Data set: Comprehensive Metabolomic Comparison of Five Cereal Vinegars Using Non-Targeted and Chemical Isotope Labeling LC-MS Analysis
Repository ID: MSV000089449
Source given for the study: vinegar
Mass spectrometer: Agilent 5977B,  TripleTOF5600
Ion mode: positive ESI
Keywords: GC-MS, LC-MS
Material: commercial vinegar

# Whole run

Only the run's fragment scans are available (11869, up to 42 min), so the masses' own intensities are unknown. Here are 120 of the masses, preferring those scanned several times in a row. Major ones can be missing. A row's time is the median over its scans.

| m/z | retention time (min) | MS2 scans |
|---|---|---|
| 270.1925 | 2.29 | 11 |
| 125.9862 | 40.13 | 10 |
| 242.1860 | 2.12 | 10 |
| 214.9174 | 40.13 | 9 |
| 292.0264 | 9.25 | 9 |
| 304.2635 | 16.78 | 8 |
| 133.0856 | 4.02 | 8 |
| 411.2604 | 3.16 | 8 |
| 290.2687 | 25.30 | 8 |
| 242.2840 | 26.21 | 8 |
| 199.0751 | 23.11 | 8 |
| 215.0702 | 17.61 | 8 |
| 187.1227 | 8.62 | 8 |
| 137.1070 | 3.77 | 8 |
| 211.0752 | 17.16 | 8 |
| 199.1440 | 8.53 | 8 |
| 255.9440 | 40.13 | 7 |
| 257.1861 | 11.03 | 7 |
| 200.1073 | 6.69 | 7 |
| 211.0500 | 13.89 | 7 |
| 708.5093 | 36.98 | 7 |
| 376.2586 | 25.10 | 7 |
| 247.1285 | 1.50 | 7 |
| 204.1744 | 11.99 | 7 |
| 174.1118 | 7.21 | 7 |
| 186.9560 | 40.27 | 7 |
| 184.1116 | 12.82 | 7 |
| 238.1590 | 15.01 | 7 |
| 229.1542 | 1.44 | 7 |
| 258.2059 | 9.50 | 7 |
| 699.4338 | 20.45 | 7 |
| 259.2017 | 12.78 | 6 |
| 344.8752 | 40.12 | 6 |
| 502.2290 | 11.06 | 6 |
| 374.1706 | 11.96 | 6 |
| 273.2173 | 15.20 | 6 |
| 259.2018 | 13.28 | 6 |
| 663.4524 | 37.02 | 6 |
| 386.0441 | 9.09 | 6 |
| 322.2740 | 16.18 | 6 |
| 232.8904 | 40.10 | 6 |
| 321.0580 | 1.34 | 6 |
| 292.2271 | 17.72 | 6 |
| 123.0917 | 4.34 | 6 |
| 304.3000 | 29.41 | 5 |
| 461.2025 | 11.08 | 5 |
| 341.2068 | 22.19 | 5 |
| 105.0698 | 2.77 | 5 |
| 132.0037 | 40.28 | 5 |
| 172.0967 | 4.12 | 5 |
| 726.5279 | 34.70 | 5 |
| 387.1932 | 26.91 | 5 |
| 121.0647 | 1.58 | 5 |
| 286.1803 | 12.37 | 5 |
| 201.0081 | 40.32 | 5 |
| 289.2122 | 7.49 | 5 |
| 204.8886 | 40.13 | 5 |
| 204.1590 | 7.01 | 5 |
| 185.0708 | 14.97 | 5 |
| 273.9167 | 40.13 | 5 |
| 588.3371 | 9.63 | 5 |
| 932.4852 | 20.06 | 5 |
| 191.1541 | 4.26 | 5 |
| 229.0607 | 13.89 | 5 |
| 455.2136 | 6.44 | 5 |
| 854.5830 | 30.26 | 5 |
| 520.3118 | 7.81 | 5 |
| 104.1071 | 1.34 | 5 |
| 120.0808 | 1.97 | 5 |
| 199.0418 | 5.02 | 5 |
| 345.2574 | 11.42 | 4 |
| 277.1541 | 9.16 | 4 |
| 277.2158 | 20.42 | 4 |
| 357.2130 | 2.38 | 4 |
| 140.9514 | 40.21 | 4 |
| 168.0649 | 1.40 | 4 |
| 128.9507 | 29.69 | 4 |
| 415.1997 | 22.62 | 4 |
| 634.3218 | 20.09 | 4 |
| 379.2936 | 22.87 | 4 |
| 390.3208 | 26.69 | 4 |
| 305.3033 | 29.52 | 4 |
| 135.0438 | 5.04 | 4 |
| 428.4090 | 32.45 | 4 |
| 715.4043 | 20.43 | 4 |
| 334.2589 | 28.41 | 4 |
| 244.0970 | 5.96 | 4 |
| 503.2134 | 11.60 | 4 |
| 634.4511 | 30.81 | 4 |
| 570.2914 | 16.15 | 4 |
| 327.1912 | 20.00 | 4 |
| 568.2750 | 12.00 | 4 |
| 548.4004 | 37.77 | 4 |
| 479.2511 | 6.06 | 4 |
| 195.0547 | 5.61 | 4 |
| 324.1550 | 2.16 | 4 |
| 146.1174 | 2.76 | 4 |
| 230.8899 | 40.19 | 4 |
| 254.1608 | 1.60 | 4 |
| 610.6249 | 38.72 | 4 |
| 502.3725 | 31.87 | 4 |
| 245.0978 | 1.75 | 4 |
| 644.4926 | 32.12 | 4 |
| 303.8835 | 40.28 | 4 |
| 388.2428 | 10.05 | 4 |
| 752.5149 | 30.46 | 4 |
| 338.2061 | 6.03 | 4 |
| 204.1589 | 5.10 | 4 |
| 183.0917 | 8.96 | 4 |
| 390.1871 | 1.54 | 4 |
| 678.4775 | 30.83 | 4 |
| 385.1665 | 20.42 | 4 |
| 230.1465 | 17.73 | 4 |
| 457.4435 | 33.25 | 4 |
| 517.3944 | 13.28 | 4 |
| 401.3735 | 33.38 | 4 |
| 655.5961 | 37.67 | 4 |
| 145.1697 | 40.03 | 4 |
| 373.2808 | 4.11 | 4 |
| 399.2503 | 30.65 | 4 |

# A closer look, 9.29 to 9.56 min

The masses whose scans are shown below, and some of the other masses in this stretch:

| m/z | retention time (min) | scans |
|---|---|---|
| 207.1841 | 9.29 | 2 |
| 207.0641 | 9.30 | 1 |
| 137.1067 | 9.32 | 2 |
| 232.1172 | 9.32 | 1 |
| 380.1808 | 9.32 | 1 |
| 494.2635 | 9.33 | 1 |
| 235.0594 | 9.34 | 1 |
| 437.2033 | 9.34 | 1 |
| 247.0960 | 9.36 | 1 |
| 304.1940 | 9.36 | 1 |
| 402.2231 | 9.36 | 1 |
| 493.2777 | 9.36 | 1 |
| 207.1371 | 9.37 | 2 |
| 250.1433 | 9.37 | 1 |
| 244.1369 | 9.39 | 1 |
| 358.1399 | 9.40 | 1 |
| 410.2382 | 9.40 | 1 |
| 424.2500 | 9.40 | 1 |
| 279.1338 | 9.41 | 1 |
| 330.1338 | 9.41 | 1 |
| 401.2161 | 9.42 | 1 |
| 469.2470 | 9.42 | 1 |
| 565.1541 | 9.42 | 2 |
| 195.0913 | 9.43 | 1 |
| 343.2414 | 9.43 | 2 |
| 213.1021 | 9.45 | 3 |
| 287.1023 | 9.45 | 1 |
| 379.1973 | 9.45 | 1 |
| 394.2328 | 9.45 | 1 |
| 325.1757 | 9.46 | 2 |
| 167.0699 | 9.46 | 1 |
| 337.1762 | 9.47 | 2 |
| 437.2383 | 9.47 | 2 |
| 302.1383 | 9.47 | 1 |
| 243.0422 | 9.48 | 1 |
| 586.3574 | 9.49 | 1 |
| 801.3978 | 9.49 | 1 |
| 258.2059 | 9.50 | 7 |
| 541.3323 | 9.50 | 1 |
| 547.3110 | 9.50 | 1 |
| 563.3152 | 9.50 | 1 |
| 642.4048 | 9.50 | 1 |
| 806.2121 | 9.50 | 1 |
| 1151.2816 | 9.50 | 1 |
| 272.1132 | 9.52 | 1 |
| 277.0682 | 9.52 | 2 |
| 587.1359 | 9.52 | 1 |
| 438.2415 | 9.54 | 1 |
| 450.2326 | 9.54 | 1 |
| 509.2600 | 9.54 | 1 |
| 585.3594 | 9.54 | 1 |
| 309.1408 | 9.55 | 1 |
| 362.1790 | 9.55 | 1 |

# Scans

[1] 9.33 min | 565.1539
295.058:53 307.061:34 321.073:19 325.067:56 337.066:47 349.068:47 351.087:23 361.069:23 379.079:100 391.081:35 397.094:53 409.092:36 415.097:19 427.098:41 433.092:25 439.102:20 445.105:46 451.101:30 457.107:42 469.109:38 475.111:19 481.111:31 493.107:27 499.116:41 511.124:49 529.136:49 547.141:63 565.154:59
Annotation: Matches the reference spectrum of Isoschaftoside. Formula C26H28O14, ion [M+H]+, structure O=c1cc(-c2ccc(O)cc2)oc2c(C3OC(CO)C(O)C(O)C3O)c(O)c(C3OCC(O)C(O)C3O)c(O)c12. The isomer Schaftoside (O=c1cc(-c2ccc(O)cc2)oc2c(C3OCC(O)C(O)C3O)c(O)c(C3OC(CO)C(O)C(O)C3O)c(O)c12) fits about as well. Compound class: Phenylpropanoids and polyketides > Flavonoids.
Peaks:
m/z 295.058 C17H11O5+
m/z 307.061 C18H11O5+
m/z 351.087 C20H15O6+
m/z 397.094 C21H17O8+
m/z 433.092 C24H17O8+
m/z 439.102 C23H19O9+
m/z 451.101 C24H19O9+
m/z 475.111 C19H23O14+ (loss of C7H6)
m/z 481.111 C25H21O10+
m/z 511.124 C26H23O11+ (loss of 3 H2O)
m/z 529.136 C26H25O12+ (loss of 2 H2O)
m/z 565.154 C26H29O14+ (precursor)

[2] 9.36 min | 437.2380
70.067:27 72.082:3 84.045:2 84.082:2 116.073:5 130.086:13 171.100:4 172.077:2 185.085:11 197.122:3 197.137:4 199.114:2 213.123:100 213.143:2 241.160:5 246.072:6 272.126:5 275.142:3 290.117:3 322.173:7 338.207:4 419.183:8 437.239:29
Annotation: C21H33N4O6+; most likely C21H32N4O6 as [M+H]+. No structure assigned. Likely class: Polypeptides.
Possible structures for C21H32N4O6 [M+H]+ (probability):
0.07 CCC(C)C(NC(=O)C1CCC(=O)N1)C(=O)N1CCCC1C(=O)N1CCCC1C(=O)O (in silico)
0.04 CC(C)CC(NC(=O)C1CCC(=O)N1)C(=O)N1CCCC1C(=O)N1CCCC1C(=O)O (in silico)
0.89 other
Peaks:
m/z 130.086 C6H12NO2+
m/z 213.123 C10H17N2O3+
m/z 241.160 C17H21O+
m/z 246.072 C8H12N3O6+
m/z 338.207 C17H28N3O4+ (loss of C4H5NO2)
m/z 437.239 C21H33N4O6+ (precursor)

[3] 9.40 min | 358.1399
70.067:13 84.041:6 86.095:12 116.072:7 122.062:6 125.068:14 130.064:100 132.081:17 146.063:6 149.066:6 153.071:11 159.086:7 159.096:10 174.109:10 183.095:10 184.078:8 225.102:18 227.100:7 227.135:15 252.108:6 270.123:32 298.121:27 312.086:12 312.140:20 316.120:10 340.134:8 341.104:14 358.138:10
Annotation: Precursor loses C2H4O2 to 298.121. By mass alone: 132.081 C9H10N+, 116.072 C5H10NO2+, 86.095 C5H12N+.

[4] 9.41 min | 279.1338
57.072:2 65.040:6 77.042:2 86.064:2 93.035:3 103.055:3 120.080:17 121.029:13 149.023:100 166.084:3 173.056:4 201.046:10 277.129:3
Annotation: Tentative composition C14H19N2O4+.
Peaks:
m/z 120.080 C8H10N+
m/z 121.029 C7H5O2+
m/z 149.023 C8H5O3+
m/z 173.056 C6H9N2O4+

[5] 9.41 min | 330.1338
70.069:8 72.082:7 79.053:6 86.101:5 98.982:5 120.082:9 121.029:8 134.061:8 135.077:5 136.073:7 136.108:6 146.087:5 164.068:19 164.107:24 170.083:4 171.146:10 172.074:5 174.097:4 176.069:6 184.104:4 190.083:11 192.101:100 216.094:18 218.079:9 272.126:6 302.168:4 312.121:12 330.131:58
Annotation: C18H20NO5+; most likely C18H19NO5 as [M+H]+. No structure assigned.
Peaks:
m/z 72.082 C4H10N+
m/z 79.053 C6H7+
m/z 120.082 C8H10N+
m/z 121.029 C7H5O2+
m/z 134.061 C8H8NO+
m/z 164.107 C10H14NO+
m/z 192.101 C11H14NO2+
m/z 272.126 C16H18NO3+ (loss of C2H2O2)
m/z 330.131 C18H20NO5+ (precursor)

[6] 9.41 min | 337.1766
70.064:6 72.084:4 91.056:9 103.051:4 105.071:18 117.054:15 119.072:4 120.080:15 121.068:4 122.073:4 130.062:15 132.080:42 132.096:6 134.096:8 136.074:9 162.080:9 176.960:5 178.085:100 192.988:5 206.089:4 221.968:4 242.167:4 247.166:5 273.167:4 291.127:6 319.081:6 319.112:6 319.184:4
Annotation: C17H25N2O5+; most likely C17H24N2O5 as [M+H]+. No structure assigned.
Possible structures for C17H24N2O5 [M+H]+ (probability):
0.38 CC(C)CC(NC(=O)C(Cc1ccccc1)NCC(=O)O)C(=O)O
0.03 CC(C)CC(NC(=O)C(N)Cc1ccc(CC(=O)O)cc1)C(=O)O (in silico)
0.59 other
Peaks:
m/z 70.064 C4H8N+
m/z 117.054 C5H9O3+
m/z 120.080 C8H10N+
m/z 132.080 C9H10N+
m/z 134.096 C9H12N+
m/z 178.085 C10H12NO2+

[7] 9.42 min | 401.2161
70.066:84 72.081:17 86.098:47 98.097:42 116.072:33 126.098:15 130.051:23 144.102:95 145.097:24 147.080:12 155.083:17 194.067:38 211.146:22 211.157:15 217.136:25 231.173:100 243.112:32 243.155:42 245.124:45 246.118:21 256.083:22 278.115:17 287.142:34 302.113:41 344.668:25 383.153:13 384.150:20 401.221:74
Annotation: By mass alone: 145.097 C6H13N2O2+, 116.072 C5H10NO2+, 98.097 C6H12N+, 72.081 C4H10N+, 70.066 C4H8N+.

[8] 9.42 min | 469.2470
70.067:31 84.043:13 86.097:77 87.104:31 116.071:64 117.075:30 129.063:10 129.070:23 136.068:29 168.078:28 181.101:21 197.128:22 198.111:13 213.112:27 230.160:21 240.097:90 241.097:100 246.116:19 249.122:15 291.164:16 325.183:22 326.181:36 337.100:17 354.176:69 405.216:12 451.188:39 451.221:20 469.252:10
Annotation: C21H34N5O7+; most likely C21H33N5O7 as [M+H]+. No structure assigned. Likely class: Polypeptides. The selected precursor is its M+1 isotope peak.

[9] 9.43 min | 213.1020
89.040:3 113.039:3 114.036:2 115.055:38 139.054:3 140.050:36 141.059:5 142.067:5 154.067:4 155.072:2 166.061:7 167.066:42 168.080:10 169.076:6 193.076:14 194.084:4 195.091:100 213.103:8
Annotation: C13H13N2O+; most likely C13H12N2O as [M+H]+. No structure assigned.
Possible structures for C13H12N2O [M+H]+ (probability):
0.49 Cordysinin C, CC(O)c1nccc2c1[nH]c1ccccc12
0.07 2-(9H-beta-Carbolin-1-yl)ethanol, OCCc1nccc2c1[nH]c1ccccc12
0.06 2-(1H-perimidin-2-yl)ethanol, OCCC1=Nc2cccc3cccc(c23)N1
0.05 1-(1H-perimidin-2-yl)ethanol, CC(O)C1=Nc2cccc3cccc(c23)N1
0.33 other
Peaks:
m/z 115.055 C9H7+ (loss of C4H6N2O)
m/z 140.050 C10H6N+ (loss of C3H7NO)
m/z 168.080 C12H10N+ (loss of CH3NO)
m/z 169.076 C11H9N2+ (loss of C2H4O)
m/z 195.091 C13H11N2+ (loss of H2O)
m/z 213.103 C13H13N2O+ (precursor)

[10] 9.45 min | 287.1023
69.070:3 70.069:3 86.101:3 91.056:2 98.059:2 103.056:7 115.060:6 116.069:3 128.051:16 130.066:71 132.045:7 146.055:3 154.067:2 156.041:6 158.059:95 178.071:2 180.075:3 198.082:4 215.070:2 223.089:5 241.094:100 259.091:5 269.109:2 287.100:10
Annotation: Precursor loses C5H7NO3 to 158.059. By mass alone: 130.066 C9H8N+.

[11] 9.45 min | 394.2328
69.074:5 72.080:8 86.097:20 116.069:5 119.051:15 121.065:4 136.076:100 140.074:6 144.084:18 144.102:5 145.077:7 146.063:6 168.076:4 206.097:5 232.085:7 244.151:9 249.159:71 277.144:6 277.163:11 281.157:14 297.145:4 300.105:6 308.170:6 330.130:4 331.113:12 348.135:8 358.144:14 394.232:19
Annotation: C20H32N3O5+; most likely C20H31N3O5 as [M+H]+. No structure assigned.
Possible structures for C20H31N3O5 [M+H]+ (probability):
0.13 Tyr-Leu-Val, CC(C)CC(NC(=O)C(N)Cc1ccc(O)cc1)C(=O)NC(C(=O)O)C(C)C
0.09 Tyr-Ile-Val, CCC(C)C(NC(=O)C(N)Cc1ccc(O)cc1)C(=O)NC(C(=O)O)C(C)C
0.08 Tyr-Val-Ile, CCC(C)C(NC(=O)C(NC(=O)C(N)Cc1ccc(O)cc1)C(C)C)C(=O)O
0.05 Leu-Tyr-Val, CC(C)CC(N)C(=O)NC(Cc1ccc(O)cc1)C(=O)NC(C(=O)O)C(C)C
0.05 Ile-Tyr-Val, CCC(C)C(N)C(=O)NC(Cc1ccc(O)cc1)C(=O)NC(C(=O)O)C(C)C
0.60 other
Peaks:
m/z 72.080 C4H10N+
m/z 86.097 C5H12N+
m/z 121.065 C8H9O+
m/z 136.076 C8H10NO+
m/z 144.102 C7H14NO2+
m/z 145.077 C9H9N2+
m/z 168.076 C7H10N3O2+
m/z 206.097 C15H12N+
m/z 249.159 C14H21N2O2+
m/z 277.144 C16H21O4+
m/z 297.145 C14H21N2O5+ (loss of C6H11N)
m/z 394.232 C20H32N3O5+ (precursor)

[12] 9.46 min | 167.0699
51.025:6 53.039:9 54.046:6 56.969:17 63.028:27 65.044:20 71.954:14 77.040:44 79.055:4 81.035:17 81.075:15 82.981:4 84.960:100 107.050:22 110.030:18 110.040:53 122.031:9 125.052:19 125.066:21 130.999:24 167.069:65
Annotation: Precursor loses C2H4O2 to 107.050. By mass alone: 77.040 C6H5+, 53.039 C4H5+.

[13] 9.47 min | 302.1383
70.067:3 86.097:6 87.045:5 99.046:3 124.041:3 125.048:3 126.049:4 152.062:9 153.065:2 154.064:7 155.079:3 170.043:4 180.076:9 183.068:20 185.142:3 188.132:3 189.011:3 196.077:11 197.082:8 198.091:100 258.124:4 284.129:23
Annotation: Tentative composition C17H20NO4+.
Peaks:
m/z 86.097 C5H12N+
m/z 87.045 C4H7O2+
m/z 154.064 C11H8N+
m/z 196.077 C13H10NO+
m/z 197.082 C10H13O4+
m/z 198.091 C13H12NO+
m/z 284.129 C17H18NO3+ (loss of H2O)

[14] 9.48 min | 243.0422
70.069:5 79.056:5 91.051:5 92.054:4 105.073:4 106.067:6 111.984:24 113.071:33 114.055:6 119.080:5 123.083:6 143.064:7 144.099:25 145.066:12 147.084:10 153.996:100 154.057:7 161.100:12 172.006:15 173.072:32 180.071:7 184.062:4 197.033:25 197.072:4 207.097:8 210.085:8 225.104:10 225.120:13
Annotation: Tentative composition C9H11N2O4S+. Likely class: Carboxylic acids and derivatives.
Possible structures for C9H10N2O4S [M+H]+ (probability):
0.38 2-[(2-nitrophenyl)sulfanylamino]propanoic acid, CC(NSc1ccccc1[N+](=O)[O-])C(=O)O
0.62 other
Peaks:
m/z 91.051 C2H7N2O2+
m/z 113.071 C5H9N2O+
m/z 114.055 C5H8NO2+
m/z 143.064 C6H11N2S+ (loss of C3O4)
m/z 153.996 C6H4NO2S+ (loss of C3H7NO2)
m/z 172.006 C6H6NO3S+ (loss of C3H5NO)

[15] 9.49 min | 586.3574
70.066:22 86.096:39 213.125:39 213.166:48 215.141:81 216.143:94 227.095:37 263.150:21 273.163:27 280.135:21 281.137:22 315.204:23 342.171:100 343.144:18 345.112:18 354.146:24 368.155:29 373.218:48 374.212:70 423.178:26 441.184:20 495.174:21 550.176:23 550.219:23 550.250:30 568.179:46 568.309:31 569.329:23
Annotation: Tentative composition C30H52NO10+. This spectrum alone may not be enough to confirm it.

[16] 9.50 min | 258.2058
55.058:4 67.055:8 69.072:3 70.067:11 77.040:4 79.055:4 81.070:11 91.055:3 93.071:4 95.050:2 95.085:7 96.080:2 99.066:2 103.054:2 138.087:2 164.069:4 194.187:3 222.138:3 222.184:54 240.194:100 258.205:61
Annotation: The ion is C14H28NO3+. This scan alone may not settle the call.

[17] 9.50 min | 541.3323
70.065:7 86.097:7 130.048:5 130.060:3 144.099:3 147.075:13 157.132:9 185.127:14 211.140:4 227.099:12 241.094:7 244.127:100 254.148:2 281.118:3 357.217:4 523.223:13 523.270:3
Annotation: C25H45N6O7+; most likely C25H44N6O7 as [M+H]+. No structure assigned. Likely class: Polypeptides.
Peaks:
m/z 70.065 C4H8N+
m/z 86.097 C5H12N+
m/z 211.140 C6H19N4O4+
m/z 227.099 C5H15N4O6+
m/z 241.094 C9H13N4O4+

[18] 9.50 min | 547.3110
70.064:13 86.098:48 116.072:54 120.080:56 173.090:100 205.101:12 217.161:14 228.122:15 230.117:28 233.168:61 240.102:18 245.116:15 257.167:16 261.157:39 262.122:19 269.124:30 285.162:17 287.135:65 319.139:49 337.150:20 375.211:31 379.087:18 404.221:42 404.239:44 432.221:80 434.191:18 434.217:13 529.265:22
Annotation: Tentative composition C28H43N4O7+.
Peaks:
m/z 120.080 C8H10N+
m/z 205.101 C16H13+
m/z 228.122 C11H18NO4+
m/z 230.117 C14H16NO2+
m/z 240.102 C15H14NO2+
m/z 245.116 C15H17O3+
m/z 257.167 C16H21N2O+
m/z 262.122 C18H16NO+
m/z 269.124 C11H17N4O4+
m/z 287.135 C11H19N4O5+
m/z 319.139 C15H19N4O4+
m/z 337.150 C15H21N4O5+
m/z 375.211 C17H31N2O7+
m/z 404.239 C18H34N3O7+
m/z 434.191 C21H28N3O7+
m/z 434.217 C23H32NO7+

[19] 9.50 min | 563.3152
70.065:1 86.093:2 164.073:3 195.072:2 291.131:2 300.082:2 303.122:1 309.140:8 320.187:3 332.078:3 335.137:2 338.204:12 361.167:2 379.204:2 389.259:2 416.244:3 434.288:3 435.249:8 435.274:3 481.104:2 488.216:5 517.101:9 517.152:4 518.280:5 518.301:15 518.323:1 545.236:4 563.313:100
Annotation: Comes out with scan 17, and together they fit one molecule, C25H44N6O7, as [M+H]+ there and [M+Na]+ here. That would make the ion C25H44N6NaO7+.
Peaks:
m/z 70.065 C4H8N+
m/z 195.072 C4H11N4O5+
m/z 320.187 C18H26NO4+
m/z 335.137 C15H19N4O5+
m/z 379.204 C23H27N2O3+
m/z 563.313 C25H44N6NaO7+ (precursor)

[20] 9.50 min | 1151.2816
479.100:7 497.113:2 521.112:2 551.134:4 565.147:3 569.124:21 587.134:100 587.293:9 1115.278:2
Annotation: The ion is C52H56NaO28+. Much of the strong signal is not assigned to this ion.

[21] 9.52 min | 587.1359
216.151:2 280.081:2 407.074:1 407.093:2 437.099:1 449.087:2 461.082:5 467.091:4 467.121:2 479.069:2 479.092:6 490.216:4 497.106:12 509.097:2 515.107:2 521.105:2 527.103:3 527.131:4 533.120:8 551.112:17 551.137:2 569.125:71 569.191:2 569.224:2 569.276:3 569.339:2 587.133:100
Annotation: Schaftoside, O=c1cc(-c2ccc(O)cc2)oc2c(C3OCC(O)C(O)C3O)c(O)c(C3OC(CO)C(O)C(O)C3O)c(O)c12 or a close isomer (C26H28O14, [M+Na]+). Likely class: Flavonoids.
Possible structures for C26H28O14 [M+Na]+ (probability):
0.29 Schaftoside, O=c1cc(-c2ccc(O)cc2)oc2c(C3OCC(O)C(O)C3O)c(O)c(C3OC(CO)C(O)C(O)C3O)c(O)c12
0.11 Isoschaftoside, O=c1cc(-c2ccc(O)cc2)oc2c(C3OC(CO)C(O)C(O)C3O)c(O)c(C3OCC(O)C(O)C3O)c(O)c12
0.03 COc1ccc(-c2cc(=O)c3c(O)c(C4OCC(O)C(O)C4O)c(O)c(C4OCC(O)C(O)C4O)c3o2)cc1O
0.57 other
Peaks:
m/z 479.092 C23H20NaO10+
m/z 569.125 C26H26NaO13+ (loss of H2O)
m/z 587.133 C26H28NaO14+ (precursor)

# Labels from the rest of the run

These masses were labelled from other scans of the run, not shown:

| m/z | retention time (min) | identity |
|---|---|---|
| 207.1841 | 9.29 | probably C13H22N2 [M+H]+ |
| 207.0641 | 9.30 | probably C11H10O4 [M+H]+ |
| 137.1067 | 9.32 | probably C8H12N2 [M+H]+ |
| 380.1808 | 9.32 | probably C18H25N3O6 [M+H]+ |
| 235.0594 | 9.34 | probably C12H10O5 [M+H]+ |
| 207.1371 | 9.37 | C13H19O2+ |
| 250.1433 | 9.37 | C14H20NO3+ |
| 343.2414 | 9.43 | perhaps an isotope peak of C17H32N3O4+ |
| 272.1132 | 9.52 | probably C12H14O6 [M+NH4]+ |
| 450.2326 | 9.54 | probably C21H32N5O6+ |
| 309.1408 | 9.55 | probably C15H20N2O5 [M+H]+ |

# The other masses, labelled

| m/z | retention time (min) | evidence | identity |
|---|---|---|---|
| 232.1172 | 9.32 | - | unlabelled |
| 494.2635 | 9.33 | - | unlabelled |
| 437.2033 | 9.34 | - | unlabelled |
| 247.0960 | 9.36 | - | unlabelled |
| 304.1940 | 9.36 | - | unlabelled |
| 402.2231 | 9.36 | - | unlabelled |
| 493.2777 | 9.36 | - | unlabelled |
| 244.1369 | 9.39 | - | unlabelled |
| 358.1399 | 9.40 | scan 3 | unlabelled |
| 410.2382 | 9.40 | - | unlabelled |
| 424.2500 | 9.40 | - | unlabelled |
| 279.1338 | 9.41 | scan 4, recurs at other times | tentatively C14H19N2O4+ (perhaps background, or a peak's tail) |
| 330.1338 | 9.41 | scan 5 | probably C18H19NO5 [M+H]+ |
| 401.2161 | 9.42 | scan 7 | unlabelled |
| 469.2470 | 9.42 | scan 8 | perhaps an isotope peak of C21H34N5O7+ |
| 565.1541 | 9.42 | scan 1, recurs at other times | putatively Isoschaftoside or an isomer, C26H28O14 [M+H]+ (perhaps background, or a peak's tail) |
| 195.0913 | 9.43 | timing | probably [M+H-H2O]+ of the molecule that gives 213.1021 (C13H12N2O) |
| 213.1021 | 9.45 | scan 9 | probably C13H12N2O [M+H]+ |
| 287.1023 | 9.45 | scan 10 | unlabelled |
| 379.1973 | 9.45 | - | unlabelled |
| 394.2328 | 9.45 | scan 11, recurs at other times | probably C20H31N3O5 [M+H]+ (perhaps background, or a peak's tail) |
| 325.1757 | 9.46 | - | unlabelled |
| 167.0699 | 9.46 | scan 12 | unlabelled |
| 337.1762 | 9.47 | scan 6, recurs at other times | probably C17H24N2O5 [M+H]+ (perhaps background, or a peak's tail) |
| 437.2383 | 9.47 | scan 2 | probably C21H32N4O6 [M+H]+ |
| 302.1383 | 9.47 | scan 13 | tentatively C17H20NO4+ |
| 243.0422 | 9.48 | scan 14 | tentatively C9H11N2O4S+ |
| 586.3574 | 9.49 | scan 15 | tentatively C30H52NO10+ |
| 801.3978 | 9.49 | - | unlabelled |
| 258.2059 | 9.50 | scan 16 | probably C14H28NO3+ |
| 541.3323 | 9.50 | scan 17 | probably C25H44N6O7 [M+H]+ |
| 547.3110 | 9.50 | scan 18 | tentatively C28H43N4O7+ |
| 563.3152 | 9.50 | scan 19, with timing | probably [M+Na]+ of the molecule that gives 541.3323 (C25H44N6O7) |
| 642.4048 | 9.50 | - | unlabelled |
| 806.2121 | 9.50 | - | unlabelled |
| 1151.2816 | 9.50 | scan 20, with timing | probably [2M+Na]+ of the molecule that gives 587.1359 (Schaftoside or an isomer) |
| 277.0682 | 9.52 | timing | probably [M+Na]+ of the molecule that gives 272.1132 (C12H14O6) |
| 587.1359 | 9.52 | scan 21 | Schaftoside or an isomer, C26H28O14 [M+Na]+ |
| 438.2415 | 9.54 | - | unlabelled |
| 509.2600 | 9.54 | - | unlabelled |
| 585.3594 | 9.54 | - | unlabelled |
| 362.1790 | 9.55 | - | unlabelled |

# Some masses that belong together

- At 9.45 min, 2 masses probably come from one molecule, C13H12N2O: 213.1021 [M+H]+ and 195.0913 [M+H-H2O]+.
- At 9.50 min, 2 masses probably come from one molecule, C25H44N6O7: 541.3323 [M+H]+ and 563.3152 [M+Na]+.
- At 9.52 min, 2 masses probably come from one molecule, C12H14O6: 272.1132 [M+NH4]+ and 277.0682 [M+Na]+.
- At 9.52 min, 2 masses probably come from one molecule, Schaftoside or an isomer (C26H28O14): 587.1359 [M+Na]+ and 1151.2816 [2M+Na]+.